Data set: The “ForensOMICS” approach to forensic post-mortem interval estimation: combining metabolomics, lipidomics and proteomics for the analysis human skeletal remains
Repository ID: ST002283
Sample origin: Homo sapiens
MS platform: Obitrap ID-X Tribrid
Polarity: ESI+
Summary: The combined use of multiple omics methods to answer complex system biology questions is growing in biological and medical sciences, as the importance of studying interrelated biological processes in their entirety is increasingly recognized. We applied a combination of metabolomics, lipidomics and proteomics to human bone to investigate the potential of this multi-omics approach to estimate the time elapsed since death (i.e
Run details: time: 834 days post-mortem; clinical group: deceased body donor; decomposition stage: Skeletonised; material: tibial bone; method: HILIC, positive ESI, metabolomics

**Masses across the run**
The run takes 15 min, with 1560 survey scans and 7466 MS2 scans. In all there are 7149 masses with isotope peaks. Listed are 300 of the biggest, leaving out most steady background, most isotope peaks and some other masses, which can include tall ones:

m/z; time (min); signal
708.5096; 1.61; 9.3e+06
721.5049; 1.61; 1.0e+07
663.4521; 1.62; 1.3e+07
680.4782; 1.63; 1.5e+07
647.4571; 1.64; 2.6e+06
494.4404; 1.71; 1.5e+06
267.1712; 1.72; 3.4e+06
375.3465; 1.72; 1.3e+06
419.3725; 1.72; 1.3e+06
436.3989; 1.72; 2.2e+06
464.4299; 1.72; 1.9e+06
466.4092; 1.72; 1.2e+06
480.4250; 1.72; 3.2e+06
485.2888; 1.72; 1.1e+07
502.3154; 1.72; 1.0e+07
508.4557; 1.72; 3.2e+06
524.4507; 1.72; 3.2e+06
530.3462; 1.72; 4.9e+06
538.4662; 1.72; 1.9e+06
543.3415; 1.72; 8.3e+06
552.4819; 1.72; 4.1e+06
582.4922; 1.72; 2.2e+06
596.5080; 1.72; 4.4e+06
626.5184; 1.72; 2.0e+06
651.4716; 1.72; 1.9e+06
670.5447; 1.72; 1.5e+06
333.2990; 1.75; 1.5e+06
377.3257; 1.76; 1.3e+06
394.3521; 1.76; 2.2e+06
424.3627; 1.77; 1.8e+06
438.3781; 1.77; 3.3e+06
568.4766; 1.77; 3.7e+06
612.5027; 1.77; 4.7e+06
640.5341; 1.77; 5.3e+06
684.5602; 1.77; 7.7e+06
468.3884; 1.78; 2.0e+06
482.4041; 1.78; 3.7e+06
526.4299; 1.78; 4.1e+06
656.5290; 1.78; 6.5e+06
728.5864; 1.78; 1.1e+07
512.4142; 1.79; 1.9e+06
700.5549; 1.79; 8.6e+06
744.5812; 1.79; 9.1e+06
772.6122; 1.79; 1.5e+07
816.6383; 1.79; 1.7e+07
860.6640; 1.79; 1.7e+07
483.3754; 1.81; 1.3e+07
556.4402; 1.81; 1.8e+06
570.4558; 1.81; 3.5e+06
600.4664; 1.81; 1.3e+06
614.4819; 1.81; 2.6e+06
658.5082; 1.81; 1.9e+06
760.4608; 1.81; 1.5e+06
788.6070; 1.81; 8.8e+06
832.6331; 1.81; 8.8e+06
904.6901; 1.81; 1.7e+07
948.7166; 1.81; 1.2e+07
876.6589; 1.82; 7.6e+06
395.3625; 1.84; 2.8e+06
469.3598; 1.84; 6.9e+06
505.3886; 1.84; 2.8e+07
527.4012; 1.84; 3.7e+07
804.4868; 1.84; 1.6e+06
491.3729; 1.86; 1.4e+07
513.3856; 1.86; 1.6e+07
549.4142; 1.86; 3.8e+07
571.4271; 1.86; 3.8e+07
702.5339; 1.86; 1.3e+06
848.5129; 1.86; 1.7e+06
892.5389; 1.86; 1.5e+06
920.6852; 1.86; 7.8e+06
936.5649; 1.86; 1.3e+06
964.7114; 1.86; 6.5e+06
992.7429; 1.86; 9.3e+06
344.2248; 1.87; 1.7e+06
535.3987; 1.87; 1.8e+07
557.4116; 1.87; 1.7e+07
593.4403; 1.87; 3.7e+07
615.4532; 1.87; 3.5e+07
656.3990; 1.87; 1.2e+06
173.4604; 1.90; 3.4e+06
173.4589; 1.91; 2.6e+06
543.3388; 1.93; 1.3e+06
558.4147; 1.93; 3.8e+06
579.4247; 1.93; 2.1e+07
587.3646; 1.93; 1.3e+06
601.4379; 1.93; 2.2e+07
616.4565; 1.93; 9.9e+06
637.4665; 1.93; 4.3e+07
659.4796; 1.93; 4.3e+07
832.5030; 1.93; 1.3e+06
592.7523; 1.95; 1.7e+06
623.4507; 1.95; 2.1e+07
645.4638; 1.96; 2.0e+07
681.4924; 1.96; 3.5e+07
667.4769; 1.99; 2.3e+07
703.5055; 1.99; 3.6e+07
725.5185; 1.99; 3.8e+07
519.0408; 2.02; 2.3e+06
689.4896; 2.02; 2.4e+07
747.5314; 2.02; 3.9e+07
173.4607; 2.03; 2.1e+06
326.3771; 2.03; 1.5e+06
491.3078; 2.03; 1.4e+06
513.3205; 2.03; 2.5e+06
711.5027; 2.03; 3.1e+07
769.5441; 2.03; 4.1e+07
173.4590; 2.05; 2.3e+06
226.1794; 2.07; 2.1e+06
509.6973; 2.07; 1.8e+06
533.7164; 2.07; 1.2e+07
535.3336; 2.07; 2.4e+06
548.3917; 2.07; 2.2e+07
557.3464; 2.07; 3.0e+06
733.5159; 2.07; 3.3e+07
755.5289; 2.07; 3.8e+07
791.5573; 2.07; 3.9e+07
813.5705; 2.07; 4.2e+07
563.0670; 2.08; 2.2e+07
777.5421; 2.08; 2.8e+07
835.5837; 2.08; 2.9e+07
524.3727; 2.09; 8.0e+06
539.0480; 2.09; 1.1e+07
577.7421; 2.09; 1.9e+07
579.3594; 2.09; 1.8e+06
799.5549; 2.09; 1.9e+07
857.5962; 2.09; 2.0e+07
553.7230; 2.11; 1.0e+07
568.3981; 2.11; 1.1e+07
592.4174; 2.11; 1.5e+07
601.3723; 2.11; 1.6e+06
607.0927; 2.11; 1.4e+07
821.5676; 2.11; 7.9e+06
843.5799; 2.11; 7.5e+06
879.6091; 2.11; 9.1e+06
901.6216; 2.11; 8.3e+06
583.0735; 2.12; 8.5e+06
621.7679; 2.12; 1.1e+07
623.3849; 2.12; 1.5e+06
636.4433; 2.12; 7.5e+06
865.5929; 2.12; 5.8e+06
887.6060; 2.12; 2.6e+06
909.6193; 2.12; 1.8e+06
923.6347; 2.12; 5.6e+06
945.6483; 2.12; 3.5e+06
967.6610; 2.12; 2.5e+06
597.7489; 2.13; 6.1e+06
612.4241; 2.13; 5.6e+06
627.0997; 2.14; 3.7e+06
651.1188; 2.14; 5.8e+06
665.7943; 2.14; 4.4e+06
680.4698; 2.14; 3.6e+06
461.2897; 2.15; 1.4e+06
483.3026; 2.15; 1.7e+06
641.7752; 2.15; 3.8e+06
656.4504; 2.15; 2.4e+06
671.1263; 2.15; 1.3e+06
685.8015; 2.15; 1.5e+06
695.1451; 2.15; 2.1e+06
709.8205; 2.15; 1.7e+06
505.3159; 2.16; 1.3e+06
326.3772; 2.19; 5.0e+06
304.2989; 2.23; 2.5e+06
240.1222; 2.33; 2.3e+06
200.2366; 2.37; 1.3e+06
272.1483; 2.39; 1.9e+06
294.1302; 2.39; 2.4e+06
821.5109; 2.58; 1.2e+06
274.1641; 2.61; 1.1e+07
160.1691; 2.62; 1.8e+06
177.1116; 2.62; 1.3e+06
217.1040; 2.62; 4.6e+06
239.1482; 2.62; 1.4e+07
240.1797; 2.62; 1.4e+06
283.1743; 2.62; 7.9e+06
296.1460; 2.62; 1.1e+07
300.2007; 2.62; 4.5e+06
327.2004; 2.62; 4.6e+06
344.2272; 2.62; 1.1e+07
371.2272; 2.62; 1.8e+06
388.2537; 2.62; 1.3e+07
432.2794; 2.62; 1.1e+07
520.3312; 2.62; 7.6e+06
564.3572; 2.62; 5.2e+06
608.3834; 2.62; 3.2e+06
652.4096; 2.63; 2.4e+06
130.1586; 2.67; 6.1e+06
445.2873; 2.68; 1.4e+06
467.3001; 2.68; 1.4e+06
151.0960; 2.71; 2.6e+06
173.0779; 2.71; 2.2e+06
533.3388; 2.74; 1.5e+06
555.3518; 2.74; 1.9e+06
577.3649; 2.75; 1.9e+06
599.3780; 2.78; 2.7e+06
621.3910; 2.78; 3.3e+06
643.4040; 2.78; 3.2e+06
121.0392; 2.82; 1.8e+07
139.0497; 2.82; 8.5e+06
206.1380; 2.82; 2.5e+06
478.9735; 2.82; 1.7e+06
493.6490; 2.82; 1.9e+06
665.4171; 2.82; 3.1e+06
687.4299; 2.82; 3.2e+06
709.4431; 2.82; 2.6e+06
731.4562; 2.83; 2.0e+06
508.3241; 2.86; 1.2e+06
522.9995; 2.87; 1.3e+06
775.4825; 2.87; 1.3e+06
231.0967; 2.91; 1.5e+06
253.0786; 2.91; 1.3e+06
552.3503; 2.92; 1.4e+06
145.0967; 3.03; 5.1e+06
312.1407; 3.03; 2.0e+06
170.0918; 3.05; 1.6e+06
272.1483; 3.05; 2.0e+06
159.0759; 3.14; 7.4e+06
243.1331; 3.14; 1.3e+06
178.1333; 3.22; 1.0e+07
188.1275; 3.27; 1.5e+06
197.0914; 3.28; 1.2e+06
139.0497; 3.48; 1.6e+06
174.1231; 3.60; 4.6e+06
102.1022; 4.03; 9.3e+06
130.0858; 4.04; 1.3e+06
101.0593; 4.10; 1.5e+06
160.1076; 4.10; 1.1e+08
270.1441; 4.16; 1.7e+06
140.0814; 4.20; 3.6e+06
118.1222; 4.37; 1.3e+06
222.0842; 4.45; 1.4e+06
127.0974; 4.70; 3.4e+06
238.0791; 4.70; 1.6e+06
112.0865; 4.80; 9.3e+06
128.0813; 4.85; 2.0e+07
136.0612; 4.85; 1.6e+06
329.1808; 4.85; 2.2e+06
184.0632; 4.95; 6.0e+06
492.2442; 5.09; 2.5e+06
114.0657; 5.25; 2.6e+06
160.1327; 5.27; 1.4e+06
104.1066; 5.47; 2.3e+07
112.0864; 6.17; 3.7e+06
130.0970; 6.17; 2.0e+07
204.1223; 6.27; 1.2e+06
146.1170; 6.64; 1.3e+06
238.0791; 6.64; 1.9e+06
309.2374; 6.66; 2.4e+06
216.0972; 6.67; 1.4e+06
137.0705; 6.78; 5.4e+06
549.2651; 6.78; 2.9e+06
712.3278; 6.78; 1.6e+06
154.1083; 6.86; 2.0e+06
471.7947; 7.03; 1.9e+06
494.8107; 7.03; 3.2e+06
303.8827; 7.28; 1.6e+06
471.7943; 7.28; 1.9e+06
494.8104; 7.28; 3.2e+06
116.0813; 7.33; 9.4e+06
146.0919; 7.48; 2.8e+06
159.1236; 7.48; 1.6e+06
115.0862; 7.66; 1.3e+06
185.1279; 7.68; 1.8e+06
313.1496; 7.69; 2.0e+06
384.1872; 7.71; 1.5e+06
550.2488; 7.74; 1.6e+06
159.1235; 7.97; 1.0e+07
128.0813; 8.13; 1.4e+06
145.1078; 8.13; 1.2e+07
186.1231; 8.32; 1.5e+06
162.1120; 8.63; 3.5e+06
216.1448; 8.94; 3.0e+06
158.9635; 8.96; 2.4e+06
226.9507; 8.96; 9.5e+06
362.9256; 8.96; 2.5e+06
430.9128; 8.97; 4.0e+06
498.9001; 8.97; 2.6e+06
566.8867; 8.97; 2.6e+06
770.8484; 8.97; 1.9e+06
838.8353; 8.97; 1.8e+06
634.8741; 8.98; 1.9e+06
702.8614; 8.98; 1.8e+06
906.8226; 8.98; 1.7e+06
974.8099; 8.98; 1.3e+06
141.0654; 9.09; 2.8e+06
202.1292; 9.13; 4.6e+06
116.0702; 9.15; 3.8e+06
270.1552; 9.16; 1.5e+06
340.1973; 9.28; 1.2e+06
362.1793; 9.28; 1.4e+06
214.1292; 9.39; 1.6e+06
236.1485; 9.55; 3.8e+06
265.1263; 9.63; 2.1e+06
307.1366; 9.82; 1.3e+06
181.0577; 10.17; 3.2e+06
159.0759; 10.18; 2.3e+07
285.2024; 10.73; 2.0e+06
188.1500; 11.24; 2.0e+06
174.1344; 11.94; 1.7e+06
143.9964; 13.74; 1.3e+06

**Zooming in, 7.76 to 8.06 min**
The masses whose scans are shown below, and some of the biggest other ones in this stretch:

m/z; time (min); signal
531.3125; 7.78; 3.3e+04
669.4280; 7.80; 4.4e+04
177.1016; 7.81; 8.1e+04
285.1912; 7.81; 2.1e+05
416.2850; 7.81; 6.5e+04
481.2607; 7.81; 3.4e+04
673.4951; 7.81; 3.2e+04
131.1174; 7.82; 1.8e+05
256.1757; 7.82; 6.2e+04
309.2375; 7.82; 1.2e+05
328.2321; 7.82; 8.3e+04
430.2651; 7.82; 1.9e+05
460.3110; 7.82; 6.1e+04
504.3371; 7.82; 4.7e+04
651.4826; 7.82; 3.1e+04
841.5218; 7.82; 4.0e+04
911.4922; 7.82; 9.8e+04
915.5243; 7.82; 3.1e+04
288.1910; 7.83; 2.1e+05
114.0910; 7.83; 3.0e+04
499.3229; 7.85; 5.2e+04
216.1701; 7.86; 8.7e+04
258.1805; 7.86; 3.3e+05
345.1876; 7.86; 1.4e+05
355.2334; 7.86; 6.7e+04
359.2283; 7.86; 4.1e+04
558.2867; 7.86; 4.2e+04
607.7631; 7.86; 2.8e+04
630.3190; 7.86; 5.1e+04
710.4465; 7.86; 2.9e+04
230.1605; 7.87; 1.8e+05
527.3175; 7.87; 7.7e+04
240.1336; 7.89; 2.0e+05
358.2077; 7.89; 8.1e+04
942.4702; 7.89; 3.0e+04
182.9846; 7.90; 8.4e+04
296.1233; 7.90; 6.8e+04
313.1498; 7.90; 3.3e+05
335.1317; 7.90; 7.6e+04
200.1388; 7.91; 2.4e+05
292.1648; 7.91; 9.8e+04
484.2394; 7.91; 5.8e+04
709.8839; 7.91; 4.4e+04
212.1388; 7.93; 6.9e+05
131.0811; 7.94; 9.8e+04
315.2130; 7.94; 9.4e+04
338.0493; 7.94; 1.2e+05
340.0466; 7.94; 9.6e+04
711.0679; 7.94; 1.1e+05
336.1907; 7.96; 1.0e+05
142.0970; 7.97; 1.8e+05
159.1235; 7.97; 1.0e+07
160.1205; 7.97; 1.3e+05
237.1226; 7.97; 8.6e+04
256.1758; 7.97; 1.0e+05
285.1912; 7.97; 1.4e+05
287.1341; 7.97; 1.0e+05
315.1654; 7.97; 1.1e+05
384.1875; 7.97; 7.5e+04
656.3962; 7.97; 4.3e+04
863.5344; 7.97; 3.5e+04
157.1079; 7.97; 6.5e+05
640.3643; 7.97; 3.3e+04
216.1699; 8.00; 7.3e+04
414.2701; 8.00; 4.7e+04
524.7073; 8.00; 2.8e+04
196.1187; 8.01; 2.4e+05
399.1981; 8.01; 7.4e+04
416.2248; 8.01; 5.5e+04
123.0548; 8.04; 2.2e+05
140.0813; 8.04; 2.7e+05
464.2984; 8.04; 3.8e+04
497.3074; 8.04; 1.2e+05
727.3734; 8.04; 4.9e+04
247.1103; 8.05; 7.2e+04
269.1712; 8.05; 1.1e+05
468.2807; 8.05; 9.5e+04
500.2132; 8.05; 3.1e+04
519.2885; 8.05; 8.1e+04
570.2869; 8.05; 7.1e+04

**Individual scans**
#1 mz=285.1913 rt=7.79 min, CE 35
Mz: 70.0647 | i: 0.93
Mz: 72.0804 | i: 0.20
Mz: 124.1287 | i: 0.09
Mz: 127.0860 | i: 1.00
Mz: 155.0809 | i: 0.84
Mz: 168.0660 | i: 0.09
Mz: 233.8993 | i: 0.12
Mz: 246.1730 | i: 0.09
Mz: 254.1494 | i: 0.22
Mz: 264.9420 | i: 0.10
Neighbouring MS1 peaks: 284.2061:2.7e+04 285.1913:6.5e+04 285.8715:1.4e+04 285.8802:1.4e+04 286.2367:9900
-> C13H25N4O3+; most likely C13H24N4O3 as [M+H]+. No structure assigned.
Peaks:
70.0647: C4H8N+
72.0804: C4H10N+
127.0860: C6H11N2O+ (C7H14N2O2 lost)
155.0809: C7H11N2O2+ (C6H14N2O lost)
254.1494: C12H20N3O3+ (CH5N lost)
Candidates for C13H24N4O3 [M+H]+, with the chance of each:
CC(C)CC(NC(=O)C1CCCN1C(=O)CN)C(N)=O (in silico), p=6%
CCC(C)C(NC(=O)C1CCCN1C(=O)CN)C(N)=O (in silico), p=4%
not listed, p=90%

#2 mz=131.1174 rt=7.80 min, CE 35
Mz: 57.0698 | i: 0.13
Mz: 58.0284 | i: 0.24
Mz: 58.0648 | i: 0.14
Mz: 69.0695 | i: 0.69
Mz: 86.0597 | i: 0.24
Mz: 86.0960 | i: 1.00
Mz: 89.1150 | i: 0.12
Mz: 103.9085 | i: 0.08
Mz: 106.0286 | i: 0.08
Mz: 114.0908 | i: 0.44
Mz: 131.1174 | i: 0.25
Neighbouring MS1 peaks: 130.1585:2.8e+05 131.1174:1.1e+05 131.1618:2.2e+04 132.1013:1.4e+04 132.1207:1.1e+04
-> C6H15N2O+; most likely C6H14N2O as [M+H]+. No structure assigned.
Peaks:
57.0698: C4H9+ (C2H6N2O lost)
58.0284: C2H4NO+ (C4H11N lost)
58.0648: C3H8N+ (C3H7NO lost)
69.0695: C5H9+ (CH6N2O lost)
86.0597: C4H8NO+ (C2H7N lost)
86.0960: C5H12N+ (CH3NO lost)
114.0908: C6H12NO+ (NH3 lost)
131.1174: C6H15N2O+ (precursor)
Candidates for C6H14N2O [M+H]+, with the chance of each:
N-(5-aminopentyl)formamide, NCCCCCNC=O, p=34%
not listed, p=66%

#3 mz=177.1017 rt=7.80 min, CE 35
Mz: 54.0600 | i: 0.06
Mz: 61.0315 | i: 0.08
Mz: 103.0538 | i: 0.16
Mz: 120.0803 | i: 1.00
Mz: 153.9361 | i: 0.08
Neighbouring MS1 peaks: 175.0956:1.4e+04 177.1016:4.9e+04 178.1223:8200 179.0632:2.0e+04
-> C10H13N2O+; most likely C10H12N2O as [M+H]+. No structure assigned.
Peaks:
103.0538: C8H7+ (C2H6N2O lost)
120.0803: C8H10N+ (C2H3NO lost)

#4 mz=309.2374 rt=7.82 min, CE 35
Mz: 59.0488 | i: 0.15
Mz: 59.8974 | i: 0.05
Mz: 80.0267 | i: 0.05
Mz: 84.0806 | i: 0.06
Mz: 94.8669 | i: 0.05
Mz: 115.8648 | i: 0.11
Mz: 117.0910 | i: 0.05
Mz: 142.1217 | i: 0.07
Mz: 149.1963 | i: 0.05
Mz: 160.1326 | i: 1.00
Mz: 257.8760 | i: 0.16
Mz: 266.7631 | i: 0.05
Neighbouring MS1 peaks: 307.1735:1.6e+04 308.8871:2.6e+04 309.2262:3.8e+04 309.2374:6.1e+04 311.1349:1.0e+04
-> C14H33N2O5+; most likely C14H32N2O5 as [M+H]+. No structure assigned. Class: Organonitrogen compounds.
Peaks:
59.0488: C3H7O+
84.0806: C5H10N+
117.0910: C6H13O2+ (C8H20N2O3 lost)
142.1217: C8H16NO+
160.1326: C8H18NO2+ (C6H15NO3 lost)
Candidates for C14H32N2O5 [M+H]+, with the chance of each:
CC(O)CN(CC[N+]([O-])(CC(C)O)CC(C)O)CC(C)O (in silico), p=12%
CC(O)CN(CCN(CC(C)O)CC(O)CO)CC(C)O (in silico), p=6%
not listed, p=82%

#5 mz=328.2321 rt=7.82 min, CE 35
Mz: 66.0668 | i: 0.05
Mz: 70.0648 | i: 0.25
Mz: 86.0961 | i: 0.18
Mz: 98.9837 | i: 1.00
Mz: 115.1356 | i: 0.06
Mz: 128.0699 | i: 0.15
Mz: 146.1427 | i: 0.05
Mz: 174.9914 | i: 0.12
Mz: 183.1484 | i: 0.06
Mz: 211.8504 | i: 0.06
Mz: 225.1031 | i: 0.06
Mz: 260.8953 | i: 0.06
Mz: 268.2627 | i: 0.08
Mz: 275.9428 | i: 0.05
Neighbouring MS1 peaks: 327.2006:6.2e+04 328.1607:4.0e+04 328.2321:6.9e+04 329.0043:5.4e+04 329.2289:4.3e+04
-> Unknown. The spectrum may be mixed.

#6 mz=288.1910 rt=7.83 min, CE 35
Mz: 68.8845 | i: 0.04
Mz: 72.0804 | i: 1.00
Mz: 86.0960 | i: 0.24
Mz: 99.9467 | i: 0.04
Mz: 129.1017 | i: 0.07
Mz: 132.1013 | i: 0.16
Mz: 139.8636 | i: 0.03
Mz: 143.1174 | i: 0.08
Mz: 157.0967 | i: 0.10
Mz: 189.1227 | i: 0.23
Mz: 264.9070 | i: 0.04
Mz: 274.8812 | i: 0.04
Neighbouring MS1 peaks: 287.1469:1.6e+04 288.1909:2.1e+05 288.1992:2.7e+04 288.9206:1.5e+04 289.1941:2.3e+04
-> C13H26N3O4+; most likely C13H25N3O4 as [M+H]+. No structure assigned.
Peaks:
72.0804: C4H10N+
86.0960: C5H12N+
129.1017: C6H13N2O+ (C7H13NO3 lost)
132.1013: C6H14NO2+ (C7H12N2O2 lost)
143.1174: C7H15N2O+ (C6H11NO3 lost)
157.0967: C7H13N2O2+ (C6H13NO2 lost)
189.1227: C8H17N2O3+ (C5H9NO lost)
Candidates for C13H25N3O4 [M+H]+, with the chance of each:
Val-Gly-Ile, CCC(C)C(NC(=O)CNC(=O)C(N)C(C)C)C(=O)O, p=36%
Val-Gly-Leu, CC(C)CC(NC(=O)CNC(=O)C(N)C(C)C)C(=O)O, p=9%
not listed, p=55%

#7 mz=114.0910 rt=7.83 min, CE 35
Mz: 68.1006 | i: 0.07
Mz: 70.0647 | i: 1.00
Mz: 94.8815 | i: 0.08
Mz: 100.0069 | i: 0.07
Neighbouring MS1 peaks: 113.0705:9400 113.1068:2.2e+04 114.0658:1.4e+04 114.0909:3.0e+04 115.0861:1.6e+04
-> C6H12NO+; most likely C6H11NO as [M+H]+. No structure assigned.
Peaks:
70.0647: C4H8N+ (C2H4O lost)
Candidates for C6H11NO [M+H]+, with the chance of each:
2,4,5-trimethyl-2,5-dihydro-1,3-oxazole, CC1=NC(C)OC1C, p=32%
not listed, p=68%

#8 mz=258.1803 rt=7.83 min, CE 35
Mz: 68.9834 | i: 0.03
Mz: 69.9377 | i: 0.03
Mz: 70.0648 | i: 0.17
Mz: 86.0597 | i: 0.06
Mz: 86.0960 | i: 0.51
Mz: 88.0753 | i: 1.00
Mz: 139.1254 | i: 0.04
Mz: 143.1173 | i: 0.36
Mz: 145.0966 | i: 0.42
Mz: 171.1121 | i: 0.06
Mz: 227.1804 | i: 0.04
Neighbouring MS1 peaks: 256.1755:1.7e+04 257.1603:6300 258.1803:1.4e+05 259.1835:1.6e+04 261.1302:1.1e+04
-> C12H24N3O3+; most likely C12H23N3O3 as [M+H]+. No structure assigned. Class: Carboxylic acids and derivatives.
Peaks:
70.0648: C4H8N+ (C8H16N2O3 lost)
86.0597: C4H8NO+ (C8H16N2O2 lost)
86.0960: C5H12N+ (C7H12N2O3 lost)
88.0753: C4H10NO+ (C8H14N2O2 lost)
143.1173: C7H15N2O+ (C5H9NO2 lost)
145.0966: C6H13N2O2+ (C6H11NO lost)
171.1121: C8H15N2O2+ (C4H9NO lost)
Candidates for C12H23N3O3 [M+H]+, with the chance of each:
CC(C)CC(N)C(=O)NCC(=O)N1CCOCC1 (in silico), p=14%
2-amino-3-methyl-N-(2-morpholin-4-yl-2-oxoethyl)pentanamide, CCC(C)C(N)C(=O)NCC(=O)N1CCOCC1, p=4%
not listed, p=82%

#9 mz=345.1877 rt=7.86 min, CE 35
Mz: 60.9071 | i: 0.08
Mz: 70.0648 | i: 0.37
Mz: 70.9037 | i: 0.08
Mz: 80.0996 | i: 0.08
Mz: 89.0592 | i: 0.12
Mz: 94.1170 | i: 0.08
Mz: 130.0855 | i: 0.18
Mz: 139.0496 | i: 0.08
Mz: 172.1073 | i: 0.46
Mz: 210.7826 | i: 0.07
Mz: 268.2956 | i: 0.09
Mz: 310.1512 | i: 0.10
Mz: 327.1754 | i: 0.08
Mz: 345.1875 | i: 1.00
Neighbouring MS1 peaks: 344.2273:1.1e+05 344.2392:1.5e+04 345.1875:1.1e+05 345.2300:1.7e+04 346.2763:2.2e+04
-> Losses from the precursor: H2O + NH3 to 310.1512.

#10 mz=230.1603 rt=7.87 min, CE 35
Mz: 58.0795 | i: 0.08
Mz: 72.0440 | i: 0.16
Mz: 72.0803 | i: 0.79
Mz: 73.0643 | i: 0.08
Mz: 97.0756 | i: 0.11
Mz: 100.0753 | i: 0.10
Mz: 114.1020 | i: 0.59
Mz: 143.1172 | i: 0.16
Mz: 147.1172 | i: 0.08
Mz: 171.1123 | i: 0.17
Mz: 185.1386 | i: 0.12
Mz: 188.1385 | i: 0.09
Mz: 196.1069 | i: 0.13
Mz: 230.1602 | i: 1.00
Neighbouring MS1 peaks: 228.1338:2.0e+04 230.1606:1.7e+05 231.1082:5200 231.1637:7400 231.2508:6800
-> C9H20N5O2+; most likely C9H19N5O2 as [M+H]+. No structure assigned. Class: Carboxylic acids and derivatives.
Peaks:
72.0440: C3H6NO+ (C6H14N4O lost)
72.0803: C4H10N+ (C5H10N4O2 lost)
73.0643: C4H9O+ (C5H11N5O lost)
97.0756: C5H9N2+ (C4H11N3O2 lost)
100.0753: C5H10NO+ (C4H10N4O lost)
114.1020: C5H12N3+ (C4H8N2O2 lost)
143.1172: C7H15N2O+ (C2H5N3O lost)
171.1123: C8H15N2O2+ (CH5N3 lost)
185.1386: C8H17N4O+ (CH3NO lost)
188.1385: C8H18N3O2+ (CH2N2 lost)
230.1602: C9H20N5O2+ (precursor)
Candidates for C9H19N5O2 [M+H]+, with the chance of each:
CC(NC=O)C(=O)NCCCCNC(=N)N (in silico), p=16%
not listed, p=84%

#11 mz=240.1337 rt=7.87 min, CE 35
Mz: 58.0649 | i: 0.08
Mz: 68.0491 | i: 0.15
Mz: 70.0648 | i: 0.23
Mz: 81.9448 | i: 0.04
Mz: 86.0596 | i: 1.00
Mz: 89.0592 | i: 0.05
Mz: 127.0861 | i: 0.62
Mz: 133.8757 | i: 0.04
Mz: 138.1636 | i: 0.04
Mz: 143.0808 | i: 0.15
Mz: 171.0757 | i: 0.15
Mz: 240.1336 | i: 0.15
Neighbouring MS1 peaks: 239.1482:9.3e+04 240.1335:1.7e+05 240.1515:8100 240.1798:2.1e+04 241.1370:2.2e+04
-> C11H18N3O3+; most likely C11H17N3O3 as [M+H]+. No structure assigned. Class: Carboxylic acids and derivatives.
Peaks:
58.0649: C3H8N+ (C8H10N2O3 lost)
68.0491: C4H6N+ (C7H12N2O3 lost)
70.0648: C4H8N+ (C7H10N2O3 lost)
86.0596: C4H8NO+ (C7H10N2O2 lost)
127.0861: C6H11N2O+ (C5H7NO2 lost)
143.0808: C6H11N2O2+ (C5H7NO lost)
171.0757: C7H11N2O3+ (C4H7N lost)
240.1336: C11H18N3O3+ (precursor)

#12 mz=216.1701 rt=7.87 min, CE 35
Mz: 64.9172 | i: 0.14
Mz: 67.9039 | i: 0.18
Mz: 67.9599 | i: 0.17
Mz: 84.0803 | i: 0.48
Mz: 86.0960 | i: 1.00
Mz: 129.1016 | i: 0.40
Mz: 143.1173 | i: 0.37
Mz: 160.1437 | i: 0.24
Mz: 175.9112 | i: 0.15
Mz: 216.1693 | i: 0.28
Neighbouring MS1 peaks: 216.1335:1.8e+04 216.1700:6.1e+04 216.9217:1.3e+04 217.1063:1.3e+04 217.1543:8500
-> Ion formula C10H22N3O2+; adduct and structure open.
Peaks:
84.0803: C5H10N+ (C5H12N2O2 lost)
86.0960: C5H12N+ (C5H10N2O2 lost)
129.1016: C6H13N2O+ (C4H9NO lost)
143.1173: C7H15N2O+ (C3H7NO lost)
160.1437: C7H18N3O+ (C3H4O lost)
216.1693: C10H22N3O2+ (precursor)

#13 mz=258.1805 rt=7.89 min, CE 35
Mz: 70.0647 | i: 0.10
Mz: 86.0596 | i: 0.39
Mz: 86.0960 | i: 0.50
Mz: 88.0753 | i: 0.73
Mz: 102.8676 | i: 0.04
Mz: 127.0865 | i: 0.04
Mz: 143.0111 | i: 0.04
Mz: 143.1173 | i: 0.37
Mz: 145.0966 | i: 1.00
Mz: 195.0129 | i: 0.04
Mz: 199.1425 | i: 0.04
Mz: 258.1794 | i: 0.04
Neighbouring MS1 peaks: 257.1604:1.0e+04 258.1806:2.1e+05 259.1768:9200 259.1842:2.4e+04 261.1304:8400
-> C12H24N3O3+; most likely C12H23N3O3 as [M+H]+. No structure assigned. Class: Carboxylic acids and derivatives.
Peaks:
70.0647: C4H8N+ (C8H16N2O3 lost)
86.0596: C4H8NO+ (C8H16N2O2 lost)
86.0960: C5H12N+ (C7H12N2O3 lost)
88.0753: C4H10NO+ (C8H14N2O2 lost)
143.1173: C7H15N2O+ (C5H9NO2 lost)
145.0966: C6H13N2O2+ (C6H11NO lost)
199.1425: C10H19N2O2+ (C2H5NO lost)
258.1794: C12H24N3O3+ (precursor)
Candidates for C12H23N3O3 [M+H]+, with the chance of each:
CC(C)CC(N)C(=O)NCC(=O)N1CCOCC1 (in silico), p=14%
2-amino-3-methyl-N-(2-morpholin-4-yl-2-oxoethyl)pentanamide, CCC(C)C(N)C(=O)NCC(=O)N1CCOCC1, p=4%
not listed, p=82%

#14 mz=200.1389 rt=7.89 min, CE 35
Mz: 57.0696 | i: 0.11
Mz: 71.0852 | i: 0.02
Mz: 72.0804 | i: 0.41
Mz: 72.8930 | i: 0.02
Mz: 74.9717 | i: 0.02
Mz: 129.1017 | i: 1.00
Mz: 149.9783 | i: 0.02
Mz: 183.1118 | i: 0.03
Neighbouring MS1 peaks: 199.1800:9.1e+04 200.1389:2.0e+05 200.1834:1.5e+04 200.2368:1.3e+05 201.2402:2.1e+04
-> Ion formula C9H18N3O2+; adduct and structure open.
Peaks:
57.0696: C4H9+ (C5H9N3O2 lost)
72.0804: C4H10N+ (C5H8N2O2 lost)
129.1017: C6H13N2O+ (C3H5NO lost)

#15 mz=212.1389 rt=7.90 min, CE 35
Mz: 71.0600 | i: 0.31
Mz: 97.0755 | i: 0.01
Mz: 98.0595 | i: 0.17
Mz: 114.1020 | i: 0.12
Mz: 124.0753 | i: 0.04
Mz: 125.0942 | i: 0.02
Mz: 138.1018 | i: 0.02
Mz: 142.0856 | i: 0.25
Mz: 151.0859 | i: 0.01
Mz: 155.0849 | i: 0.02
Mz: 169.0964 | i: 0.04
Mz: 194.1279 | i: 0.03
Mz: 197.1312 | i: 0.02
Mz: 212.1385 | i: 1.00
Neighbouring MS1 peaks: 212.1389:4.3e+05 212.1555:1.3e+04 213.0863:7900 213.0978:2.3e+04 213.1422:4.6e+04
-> Ion formula C10H18N3O2+; adduct and structure open.
Peaks:
71.0600: C3H7N2+ (C7H11NO2 lost)
98.0595: C5H8NO+ (C5H10N2O lost)
114.1020: C5H12N3+ (C5H6O2 lost)
124.0753: C7H10NO+ (C3H8N2O lost)
138.1018: C7H12N3+ (C3H6O2 lost)
142.0856: C7H12NO2+ (C3H6N2 lost)
169.0964: C8H13N2O2+ (C2H5N lost)
194.1279: C10H16N3O+ (H2O lost)
212.1385: C10H18N3O2+ (precursor)

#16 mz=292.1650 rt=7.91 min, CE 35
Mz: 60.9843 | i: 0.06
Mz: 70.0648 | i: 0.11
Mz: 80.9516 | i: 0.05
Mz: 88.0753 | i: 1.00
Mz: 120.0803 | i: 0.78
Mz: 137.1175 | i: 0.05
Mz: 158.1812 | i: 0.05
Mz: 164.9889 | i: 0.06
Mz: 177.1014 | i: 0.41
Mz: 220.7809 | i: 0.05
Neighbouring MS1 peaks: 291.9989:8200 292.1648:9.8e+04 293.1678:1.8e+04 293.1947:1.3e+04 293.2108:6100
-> C15H22N3O3+; most likely C15H21N3O3 as [M+H]+. No structure assigned.
Peaks:
70.0648: C4H8N+
88.0753: C4H10NO+
120.0803: C8H10N+ (C7H12N2O3 lost)
177.1014: C10H13N2O+ (C5H9NO2 lost)
Candidates for C15H21N3O3 [M+H]+, with the chance of each:
NCC(=O)NC(Cc1ccccc1)C(=O)N1CCOCC1 (in silico), p=15%
NCC(=O)NC(Cc1ccccc1)C(=O)N1CCC(O)C1 (in silico), p=8%
not listed, p=77%

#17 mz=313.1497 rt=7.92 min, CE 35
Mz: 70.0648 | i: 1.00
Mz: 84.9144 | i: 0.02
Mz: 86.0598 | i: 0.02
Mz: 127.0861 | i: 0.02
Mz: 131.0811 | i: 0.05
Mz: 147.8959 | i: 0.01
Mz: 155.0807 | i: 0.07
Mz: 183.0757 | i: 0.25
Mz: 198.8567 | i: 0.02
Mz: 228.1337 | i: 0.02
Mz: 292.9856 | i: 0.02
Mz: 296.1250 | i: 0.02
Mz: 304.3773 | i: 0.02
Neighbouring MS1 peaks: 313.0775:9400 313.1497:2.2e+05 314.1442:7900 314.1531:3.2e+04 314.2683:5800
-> C13H21N4O5+; most likely C13H20N4O5 as [M+H]+. No structure assigned.
Peaks:
70.0648: C4H8N+
131.0811: C5H11N2O2+ (C8H10N2O3 lost)
155.0807: C7H11N2O2+ (C6H10N2O3 lost)
183.0757: C8H11N2O3+ (C5H10N2O2 lost)

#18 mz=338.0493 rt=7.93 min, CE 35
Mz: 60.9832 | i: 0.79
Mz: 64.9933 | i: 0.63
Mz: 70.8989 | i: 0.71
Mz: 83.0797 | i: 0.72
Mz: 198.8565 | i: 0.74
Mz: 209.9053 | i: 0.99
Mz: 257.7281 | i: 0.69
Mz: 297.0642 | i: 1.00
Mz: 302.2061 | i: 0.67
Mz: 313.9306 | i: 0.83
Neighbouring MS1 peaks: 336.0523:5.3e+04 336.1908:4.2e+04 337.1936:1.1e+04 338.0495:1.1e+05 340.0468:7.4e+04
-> Likely inorganic or metal-containing ion.

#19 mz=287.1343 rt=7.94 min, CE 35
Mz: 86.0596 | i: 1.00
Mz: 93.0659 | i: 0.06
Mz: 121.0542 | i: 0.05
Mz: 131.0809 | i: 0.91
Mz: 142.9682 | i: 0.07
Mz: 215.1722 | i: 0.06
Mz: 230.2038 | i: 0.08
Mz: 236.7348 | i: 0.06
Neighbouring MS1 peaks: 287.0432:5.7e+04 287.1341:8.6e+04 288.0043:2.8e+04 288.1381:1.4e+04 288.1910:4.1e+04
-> Candidate ion formulas, none certain: C11H19N4O5+, score 0.65. Top candidate: [M+H]+ of C11H18N4O5. Under C11H19N4O5+: assigned product ions: 131.0809 C5H11N2O2+, 93.0659 C2H9N2O2+, 86.0596 C4H8NO+.

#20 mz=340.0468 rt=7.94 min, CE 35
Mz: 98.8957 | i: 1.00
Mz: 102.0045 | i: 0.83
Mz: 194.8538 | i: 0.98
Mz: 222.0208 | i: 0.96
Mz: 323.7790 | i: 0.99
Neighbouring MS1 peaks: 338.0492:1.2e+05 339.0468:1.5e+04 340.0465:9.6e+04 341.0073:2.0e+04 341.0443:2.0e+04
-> Likely inorganic or metal-containing ion.

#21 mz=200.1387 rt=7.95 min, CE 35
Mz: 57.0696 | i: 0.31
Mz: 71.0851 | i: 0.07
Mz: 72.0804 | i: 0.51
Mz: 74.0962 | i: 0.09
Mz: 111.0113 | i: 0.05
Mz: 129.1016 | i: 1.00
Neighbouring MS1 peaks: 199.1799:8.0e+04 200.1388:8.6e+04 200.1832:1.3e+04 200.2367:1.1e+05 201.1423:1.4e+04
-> Ion formula C9H18N3O2+; adduct and structure open. Class: Carboxylic acids and derivatives.
Peaks:
57.0696: C4H9+ (C5H9N3O2 lost)
71.0851: C5H11+ (C4H7N3O2 lost)
72.0804: C4H10N+ (C5H8N2O2 lost)
74.0962: C4H12N+ (C5H6N2O2 lost)
129.1016: C6H13N2O+ (C3H5NO lost)

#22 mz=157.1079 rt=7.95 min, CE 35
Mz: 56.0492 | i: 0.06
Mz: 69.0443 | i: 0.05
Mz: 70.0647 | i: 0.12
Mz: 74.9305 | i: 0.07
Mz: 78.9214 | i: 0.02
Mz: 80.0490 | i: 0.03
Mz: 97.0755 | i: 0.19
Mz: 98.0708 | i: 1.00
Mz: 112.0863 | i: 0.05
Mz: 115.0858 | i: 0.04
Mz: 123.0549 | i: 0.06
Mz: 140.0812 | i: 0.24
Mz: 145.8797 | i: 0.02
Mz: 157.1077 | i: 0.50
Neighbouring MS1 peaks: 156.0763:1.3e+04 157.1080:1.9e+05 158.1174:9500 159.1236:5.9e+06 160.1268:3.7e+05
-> Ion formula C6H13N4O+; adduct and structure open.
Peaks:
56.0492: C3H6N+ (C3H7N3O lost)
69.0443: C3H5N2+ (C3H8N2O lost)
70.0647: C4H8N+ (C2H5N3O lost)
97.0755: C5H9N2+ (CH4N2O lost)
98.0708: C4H8N3+ (C2H5NO lost)
112.0863: C5H10N3+ (CH3NO lost)
140.0812: C6H10N3O+ (NH3 lost)
157.1077: C6H13N4O+ (precursor)
Candidates for C6H12N4O [M+H]+, with the chance of each:
3-(4,5-dihydro-1H-imidazol-2-ylamino)propanamide, NC(=O)CCNC1=NCCN1, p=15%
NC(=O)CC1CCN=C(N)N1 (in silico), p=4%
NC(=O)CCN1CCN=C1N (in silico), p=4%
not listed, p=77%

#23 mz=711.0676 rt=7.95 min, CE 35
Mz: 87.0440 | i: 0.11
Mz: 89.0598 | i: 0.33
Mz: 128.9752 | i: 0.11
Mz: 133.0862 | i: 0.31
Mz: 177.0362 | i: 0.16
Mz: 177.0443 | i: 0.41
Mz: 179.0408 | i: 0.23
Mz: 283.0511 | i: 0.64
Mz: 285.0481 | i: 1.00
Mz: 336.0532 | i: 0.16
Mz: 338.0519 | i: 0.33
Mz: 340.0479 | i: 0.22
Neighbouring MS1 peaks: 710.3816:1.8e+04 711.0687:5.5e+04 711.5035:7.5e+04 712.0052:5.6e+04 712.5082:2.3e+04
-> No confident match or formula. The spectrum may be mixed.

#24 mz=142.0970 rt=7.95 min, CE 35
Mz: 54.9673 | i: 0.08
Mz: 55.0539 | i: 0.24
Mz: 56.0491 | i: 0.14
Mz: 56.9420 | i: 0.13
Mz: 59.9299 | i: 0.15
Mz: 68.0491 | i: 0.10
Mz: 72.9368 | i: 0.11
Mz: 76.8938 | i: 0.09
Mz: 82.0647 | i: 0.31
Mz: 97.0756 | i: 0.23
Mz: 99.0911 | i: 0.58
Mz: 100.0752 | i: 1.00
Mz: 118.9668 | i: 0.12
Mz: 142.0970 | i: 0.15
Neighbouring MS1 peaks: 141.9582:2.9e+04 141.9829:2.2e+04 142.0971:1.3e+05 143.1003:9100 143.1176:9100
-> Ion formula C6H12N3O+; adduct and structure open.
Peaks:
55.0539: C4H7+ (C2H5N3O lost)
56.0491: C3H6N+ (C3H6N2O lost)
68.0491: C4H6N+ (C2H6N2O lost)
82.0647: C5H8N+ (CH4N2O lost)
97.0756: C5H9N2+ (CH3NO lost)
99.0911: C5H11N2+ (HNCO lost)
100.0752: C5H10NO+ (CH2N2 lost)
142.0970: C6H12N3O+ (precursor)

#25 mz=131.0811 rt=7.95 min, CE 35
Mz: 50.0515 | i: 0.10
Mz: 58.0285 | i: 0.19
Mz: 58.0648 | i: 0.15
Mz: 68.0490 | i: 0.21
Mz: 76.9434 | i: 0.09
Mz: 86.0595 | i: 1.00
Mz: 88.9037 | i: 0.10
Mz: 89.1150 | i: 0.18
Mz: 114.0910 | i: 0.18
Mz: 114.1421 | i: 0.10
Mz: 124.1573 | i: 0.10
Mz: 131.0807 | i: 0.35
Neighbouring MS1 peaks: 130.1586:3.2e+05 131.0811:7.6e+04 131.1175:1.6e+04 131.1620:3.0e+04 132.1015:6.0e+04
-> C5H11N2O2+; most likely C5H10N2O2 as [M+H]+. No structure assigned. This scan alone may not settle the call.
Peaks:
58.0285: C2H4NO+ (C3H7NO lost)
58.0648: C3H8N+ (C2H3NO2 lost)
68.0490: C4H6N+ (CH5NO2 lost)
86.0595: C4H8NO+ (CH3NO lost)
131.0807: C5H11N2O2+ (precursor)

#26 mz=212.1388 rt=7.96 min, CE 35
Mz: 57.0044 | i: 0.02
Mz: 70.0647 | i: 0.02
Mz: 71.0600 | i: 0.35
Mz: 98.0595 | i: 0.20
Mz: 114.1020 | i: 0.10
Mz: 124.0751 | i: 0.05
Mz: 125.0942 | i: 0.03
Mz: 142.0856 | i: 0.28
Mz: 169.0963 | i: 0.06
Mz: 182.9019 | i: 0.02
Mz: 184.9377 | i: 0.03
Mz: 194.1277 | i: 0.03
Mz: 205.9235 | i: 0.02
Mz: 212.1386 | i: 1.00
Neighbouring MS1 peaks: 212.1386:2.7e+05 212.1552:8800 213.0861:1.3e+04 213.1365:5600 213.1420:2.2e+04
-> Ion formula C10H18N3O2+; adduct and structure open.
Peaks:
70.0647: C4H8N+ (C6H10N2O2 lost)
71.0600: C3H7N2+ (C7H11NO2 lost)
98.0595: C5H8NO+ (C5H10N2O lost)
114.1020: C5H12N3+ (C5H6O2 lost)
124.0751: C7H10NO+ (C3H8N2O lost)
142.0856: C7H12NO2+ (C3H6N2 lost)
169.0963: C8H13N2O2+ (C2H5N lost)
194.1277: C10H16N3O+ (H2O lost)
212.1386: C10H18N3O2+ (precursor)

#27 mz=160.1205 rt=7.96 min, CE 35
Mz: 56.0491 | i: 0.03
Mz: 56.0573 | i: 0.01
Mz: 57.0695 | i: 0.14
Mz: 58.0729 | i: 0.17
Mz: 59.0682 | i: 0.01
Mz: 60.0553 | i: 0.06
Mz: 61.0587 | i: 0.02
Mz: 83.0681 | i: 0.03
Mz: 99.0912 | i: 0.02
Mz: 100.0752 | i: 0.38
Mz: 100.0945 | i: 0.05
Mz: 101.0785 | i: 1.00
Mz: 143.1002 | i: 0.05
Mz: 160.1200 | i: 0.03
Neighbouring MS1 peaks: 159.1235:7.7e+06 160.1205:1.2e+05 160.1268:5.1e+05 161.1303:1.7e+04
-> No confident match or formula. The spectrum may be mixed.

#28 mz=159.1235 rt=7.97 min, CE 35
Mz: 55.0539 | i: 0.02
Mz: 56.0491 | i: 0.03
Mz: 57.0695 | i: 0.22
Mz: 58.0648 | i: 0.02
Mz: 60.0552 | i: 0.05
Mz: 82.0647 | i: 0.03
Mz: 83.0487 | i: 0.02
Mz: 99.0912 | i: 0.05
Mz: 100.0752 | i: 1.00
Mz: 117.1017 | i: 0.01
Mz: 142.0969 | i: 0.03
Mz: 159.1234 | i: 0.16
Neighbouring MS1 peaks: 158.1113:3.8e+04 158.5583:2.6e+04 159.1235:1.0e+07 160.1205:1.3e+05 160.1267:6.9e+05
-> C6H15N4O+; most likely C6H14N4O as [M+H]+. No structure assigned.
Peaks:
57.0695: C4H9+ (C2H6N4O lost)
99.0912: C5H11N2+ (CH4N2O lost)
100.0752: C5H10NO+ (CH5N3 lost)
159.1234: C6H15N4O+ (precursor)

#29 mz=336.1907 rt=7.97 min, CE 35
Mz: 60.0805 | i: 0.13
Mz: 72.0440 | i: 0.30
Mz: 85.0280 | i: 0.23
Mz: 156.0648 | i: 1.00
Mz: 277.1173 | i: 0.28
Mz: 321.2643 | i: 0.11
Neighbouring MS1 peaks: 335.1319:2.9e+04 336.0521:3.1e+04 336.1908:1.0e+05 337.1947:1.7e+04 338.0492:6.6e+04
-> Best formula C17H25N3O4 as [M+H]+; not identified further.
Peaks:
60.0805: C3H10N+
72.0440: C3H6NO+
85.0280: C4H5O2+
156.0648: C7H10NO3+ (C10H16N2O lost)
277.1173: C14H17N2O4+ (C3H9N lost)

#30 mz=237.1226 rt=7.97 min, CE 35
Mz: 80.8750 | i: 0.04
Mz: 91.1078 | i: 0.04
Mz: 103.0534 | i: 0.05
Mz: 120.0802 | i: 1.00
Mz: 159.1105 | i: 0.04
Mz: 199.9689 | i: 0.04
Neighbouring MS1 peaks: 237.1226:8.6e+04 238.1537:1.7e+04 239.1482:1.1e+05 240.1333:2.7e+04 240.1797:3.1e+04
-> C12H17N2O3+; most likely C12H16N2O3 as [M+H]+. No structure assigned.
Peaks:
103.0534: C8H7+ (C4H10N2O3 lost)
120.0802: C8H10N+ (C4H7NO3 lost)
Candidates for C12H16N2O3 [M+H]+, with the chance of each:
Ala-phe, CC(N)C(=O)NC(Cc1ccccc1)C(=O)O, p=10%
not listed, p=90%

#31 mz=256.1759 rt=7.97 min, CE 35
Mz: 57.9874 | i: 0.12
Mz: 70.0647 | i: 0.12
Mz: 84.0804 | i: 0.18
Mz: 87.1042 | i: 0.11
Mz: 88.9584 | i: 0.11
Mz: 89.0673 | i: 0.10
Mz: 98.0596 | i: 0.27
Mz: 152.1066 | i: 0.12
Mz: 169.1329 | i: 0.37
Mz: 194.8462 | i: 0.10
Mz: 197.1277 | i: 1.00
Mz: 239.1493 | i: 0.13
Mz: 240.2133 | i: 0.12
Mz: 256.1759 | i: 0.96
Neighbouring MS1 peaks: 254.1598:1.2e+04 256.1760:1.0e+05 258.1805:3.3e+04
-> C11H22N5O2+; most likely C11H21N5O2 as [M+H]+. No structure assigned.
Peaks:
70.0647: C4H8N+ (C7H14N4O2 lost)
84.0804: C5H10N+ (C6H12N4O2 lost)
98.0596: C5H8NO+ (C6H14N4O lost)
152.1066: C9H14NO+ (C2H8N4O lost)
169.1329: C9H17N2O+ (C2H5N3O lost)
197.1277: C10H17N2O2+ (CH5N3 lost)
239.1493: C11H19N4O2+ (NH3 lost)
256.1759: C11H22N5O2+ (precursor)
Candidates for C11H21N5O2 [M+H]+, with the chance of each:
CC(C)C1NC(=O)C(CCCNC(=N)N)NC1=O (in silico), p=15%
CC1CC(C(N)=O)NC(=O)C1CCCN=C(N)N, p=3%
CC1CC(NC(=O)CCCCN=C(N)N)C(=O)N1, p=3%
not listed, p=79%

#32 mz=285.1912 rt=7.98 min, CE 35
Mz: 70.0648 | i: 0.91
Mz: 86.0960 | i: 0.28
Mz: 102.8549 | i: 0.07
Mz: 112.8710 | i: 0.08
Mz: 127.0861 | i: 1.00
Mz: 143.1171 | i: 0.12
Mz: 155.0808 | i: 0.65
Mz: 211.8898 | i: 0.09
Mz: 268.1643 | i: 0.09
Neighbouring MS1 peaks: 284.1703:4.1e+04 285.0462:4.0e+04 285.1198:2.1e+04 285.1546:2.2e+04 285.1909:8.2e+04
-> C13H25N4O3+; most likely C13H24N4O3 as [M+H]+. No structure assigned.
Peaks:
70.0648: C4H8N+
86.0960: C5H12N+ (C8H13N3O3 lost)
127.0861: C6H11N2O+ (C7H14N2O2 lost)
143.1171: C7H15N2O+ (C6H10N2O2 lost)
155.0808: C7H11N2O2+ (C6H14N2O lost)
268.1643: C13H22N3O3+ (NH3 lost)
Candidates for C13H24N4O3 [M+H]+, with the chance of each:
CC(C)CC(NC(=O)C1CCCN1C(=O)CN)C(N)=O (in silico), p=6%
CCC(C)C(NC(=O)C1CCCN1C(=O)CN)C(N)=O (in silico), p=4%
not listed, p=90%

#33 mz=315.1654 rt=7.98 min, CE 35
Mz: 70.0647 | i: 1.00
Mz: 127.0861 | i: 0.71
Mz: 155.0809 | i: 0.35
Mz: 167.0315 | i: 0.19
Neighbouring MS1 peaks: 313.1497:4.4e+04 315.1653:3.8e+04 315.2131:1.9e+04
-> C13H23N4O5+; most likely C13H22N4O5 as [M+H]+. No structure assigned.
Peaks:
70.0647: C4H8N+
127.0861: C6H11N2O+ (C7H12N2O4 lost)
155.0809: C7H11N2O2+ (C6H12N2O3 lost)
167.0315: C6H5N3O3+•
Candidates for C13H22N4O5 [M+H]+, with the chance of each:
CC(N)C(=O)NCC(=O)N1CCCC1C(=O)NC(C)C(=O)O (in silico), p=21%
not listed, p=79%

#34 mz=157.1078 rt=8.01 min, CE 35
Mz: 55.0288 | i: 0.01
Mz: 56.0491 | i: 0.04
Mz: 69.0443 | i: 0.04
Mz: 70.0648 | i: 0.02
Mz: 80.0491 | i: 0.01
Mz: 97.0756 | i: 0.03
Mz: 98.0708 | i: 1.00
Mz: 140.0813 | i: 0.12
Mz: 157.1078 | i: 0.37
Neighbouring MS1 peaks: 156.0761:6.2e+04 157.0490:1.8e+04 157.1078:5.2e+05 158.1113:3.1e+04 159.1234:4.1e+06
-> Ion formula C6H13N4O+; adduct and structure open.
Peaks:
56.0491: C3H6N+ (C3H7N3O lost)
69.0443: C3H5N2+ (C3H8N2O lost)
98.0708: C4H8N3+ (C2H5NO lost)
140.0813: C6H10N3O+ (NH3 lost)
157.1078: C6H13N4O+ (precursor)
Candidates for C6H12N4O [M+H]+, with the chance of each:
3-(4,5-dihydro-1H-imidazol-2-ylamino)propanamide, NC(=O)CCNC1=NCCN1, p=15%
NC(=O)CC1CCN=C(N)N1 (in silico), p=4%
NC(=O)CCN1CCN=C1N (in silico), p=4%
not listed, p=77%

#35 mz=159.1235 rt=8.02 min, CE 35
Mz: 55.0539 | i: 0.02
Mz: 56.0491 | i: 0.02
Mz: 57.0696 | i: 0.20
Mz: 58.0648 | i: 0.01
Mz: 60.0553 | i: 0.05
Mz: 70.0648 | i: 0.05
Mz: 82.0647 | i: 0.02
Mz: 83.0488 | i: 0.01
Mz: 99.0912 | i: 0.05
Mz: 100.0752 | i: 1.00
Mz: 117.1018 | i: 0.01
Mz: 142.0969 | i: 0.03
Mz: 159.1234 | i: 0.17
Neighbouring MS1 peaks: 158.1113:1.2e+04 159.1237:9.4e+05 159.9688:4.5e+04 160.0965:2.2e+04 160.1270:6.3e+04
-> C6H15N4O+; most likely C6H14N4O as [M+H]+. No structure assigned.
Peaks:
57.0696: C4H9+ (C2H6N4O lost)
70.0648: C4H8N+ (C2H7N3O lost)
99.0912: C5H11N2+ (CH4N2O lost)
100.0752: C5H10NO+ (CH5N3 lost)
159.1234: C6H15N4O+ (precursor)

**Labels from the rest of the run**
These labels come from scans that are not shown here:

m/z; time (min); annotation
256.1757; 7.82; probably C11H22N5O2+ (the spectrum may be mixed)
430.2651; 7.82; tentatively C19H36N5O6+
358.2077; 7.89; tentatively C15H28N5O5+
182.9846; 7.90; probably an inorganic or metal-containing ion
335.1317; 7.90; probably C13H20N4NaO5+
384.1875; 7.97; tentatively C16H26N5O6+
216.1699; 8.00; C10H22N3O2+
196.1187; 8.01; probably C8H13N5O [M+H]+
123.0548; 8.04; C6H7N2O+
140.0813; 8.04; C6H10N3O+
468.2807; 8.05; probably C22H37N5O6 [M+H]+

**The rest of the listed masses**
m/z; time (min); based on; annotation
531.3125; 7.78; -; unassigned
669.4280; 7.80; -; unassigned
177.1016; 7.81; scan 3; probably C10H12N2O [M+H]+
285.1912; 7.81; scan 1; probably C13H24N4O3 [M+H]+
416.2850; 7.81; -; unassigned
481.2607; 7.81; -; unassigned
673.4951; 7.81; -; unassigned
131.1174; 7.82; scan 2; probably C6H14N2O [M+H]+
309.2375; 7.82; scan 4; probably C14H32N2O5 [M+H]+
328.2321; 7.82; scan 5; unassigned
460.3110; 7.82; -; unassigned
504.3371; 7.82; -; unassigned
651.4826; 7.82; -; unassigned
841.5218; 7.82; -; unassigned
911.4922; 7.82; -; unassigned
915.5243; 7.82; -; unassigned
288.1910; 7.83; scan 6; probably C13H25N3O4 [M+H]+
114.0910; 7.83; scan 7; probably C6H11NO [M+H]+
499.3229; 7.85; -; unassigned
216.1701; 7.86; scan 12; C10H22N3O2+
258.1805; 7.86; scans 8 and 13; probably C12H23N3O3 [M+H]+
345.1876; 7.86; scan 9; unassigned
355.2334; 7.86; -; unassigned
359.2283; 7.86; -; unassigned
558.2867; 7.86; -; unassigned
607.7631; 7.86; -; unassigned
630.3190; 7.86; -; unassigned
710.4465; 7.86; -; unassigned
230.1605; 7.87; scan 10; probably C9H19N5O2 [M+H]+
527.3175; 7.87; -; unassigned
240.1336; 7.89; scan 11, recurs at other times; probably C11H17N3O3 [M+H]+ (perhaps background, or a peak's tail)
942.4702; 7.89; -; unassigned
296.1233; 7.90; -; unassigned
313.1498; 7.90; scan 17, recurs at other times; probably C13H20N4O5 [M+H]+ (perhaps background, or a peak's tail)
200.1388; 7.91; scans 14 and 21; C9H18N3O2+
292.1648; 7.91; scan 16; probably C15H21N3O3 [M+H]+
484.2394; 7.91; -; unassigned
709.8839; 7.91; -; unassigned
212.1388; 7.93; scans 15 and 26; C10H18N3O2+
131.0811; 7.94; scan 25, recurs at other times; probably C5H10N2O2 [M+H]+ (perhaps background, or a peak's tail)
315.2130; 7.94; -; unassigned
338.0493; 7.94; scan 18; probably an inorganic or metal-containing ion
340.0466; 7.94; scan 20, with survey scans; probably an isotope peak of 338.0493
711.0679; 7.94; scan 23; unassigned
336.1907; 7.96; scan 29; probably C17H25N3O4 [M+H]+
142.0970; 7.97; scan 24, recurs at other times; C6H12N3O+ (perhaps background, or a peak's tail)
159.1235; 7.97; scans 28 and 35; probably C6H14N4O [M+H]+
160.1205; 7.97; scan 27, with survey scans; probably an isotope peak of 159.1235
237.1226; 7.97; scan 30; probably C12H16N2O3 [M+H]+
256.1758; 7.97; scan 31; probably C11H21N5O2 [M+H]+
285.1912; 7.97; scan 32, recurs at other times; probably C13H24N4O3 [M+H]+ (perhaps background, or a peak's tail)
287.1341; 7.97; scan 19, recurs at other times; unassigned (perhaps background, or a peak's tail)
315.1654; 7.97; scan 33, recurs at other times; probably C13H22N4O5 [M+H]+ (perhaps background, or a peak's tail)
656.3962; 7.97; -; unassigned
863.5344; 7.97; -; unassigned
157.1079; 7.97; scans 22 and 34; C6H13N4O+
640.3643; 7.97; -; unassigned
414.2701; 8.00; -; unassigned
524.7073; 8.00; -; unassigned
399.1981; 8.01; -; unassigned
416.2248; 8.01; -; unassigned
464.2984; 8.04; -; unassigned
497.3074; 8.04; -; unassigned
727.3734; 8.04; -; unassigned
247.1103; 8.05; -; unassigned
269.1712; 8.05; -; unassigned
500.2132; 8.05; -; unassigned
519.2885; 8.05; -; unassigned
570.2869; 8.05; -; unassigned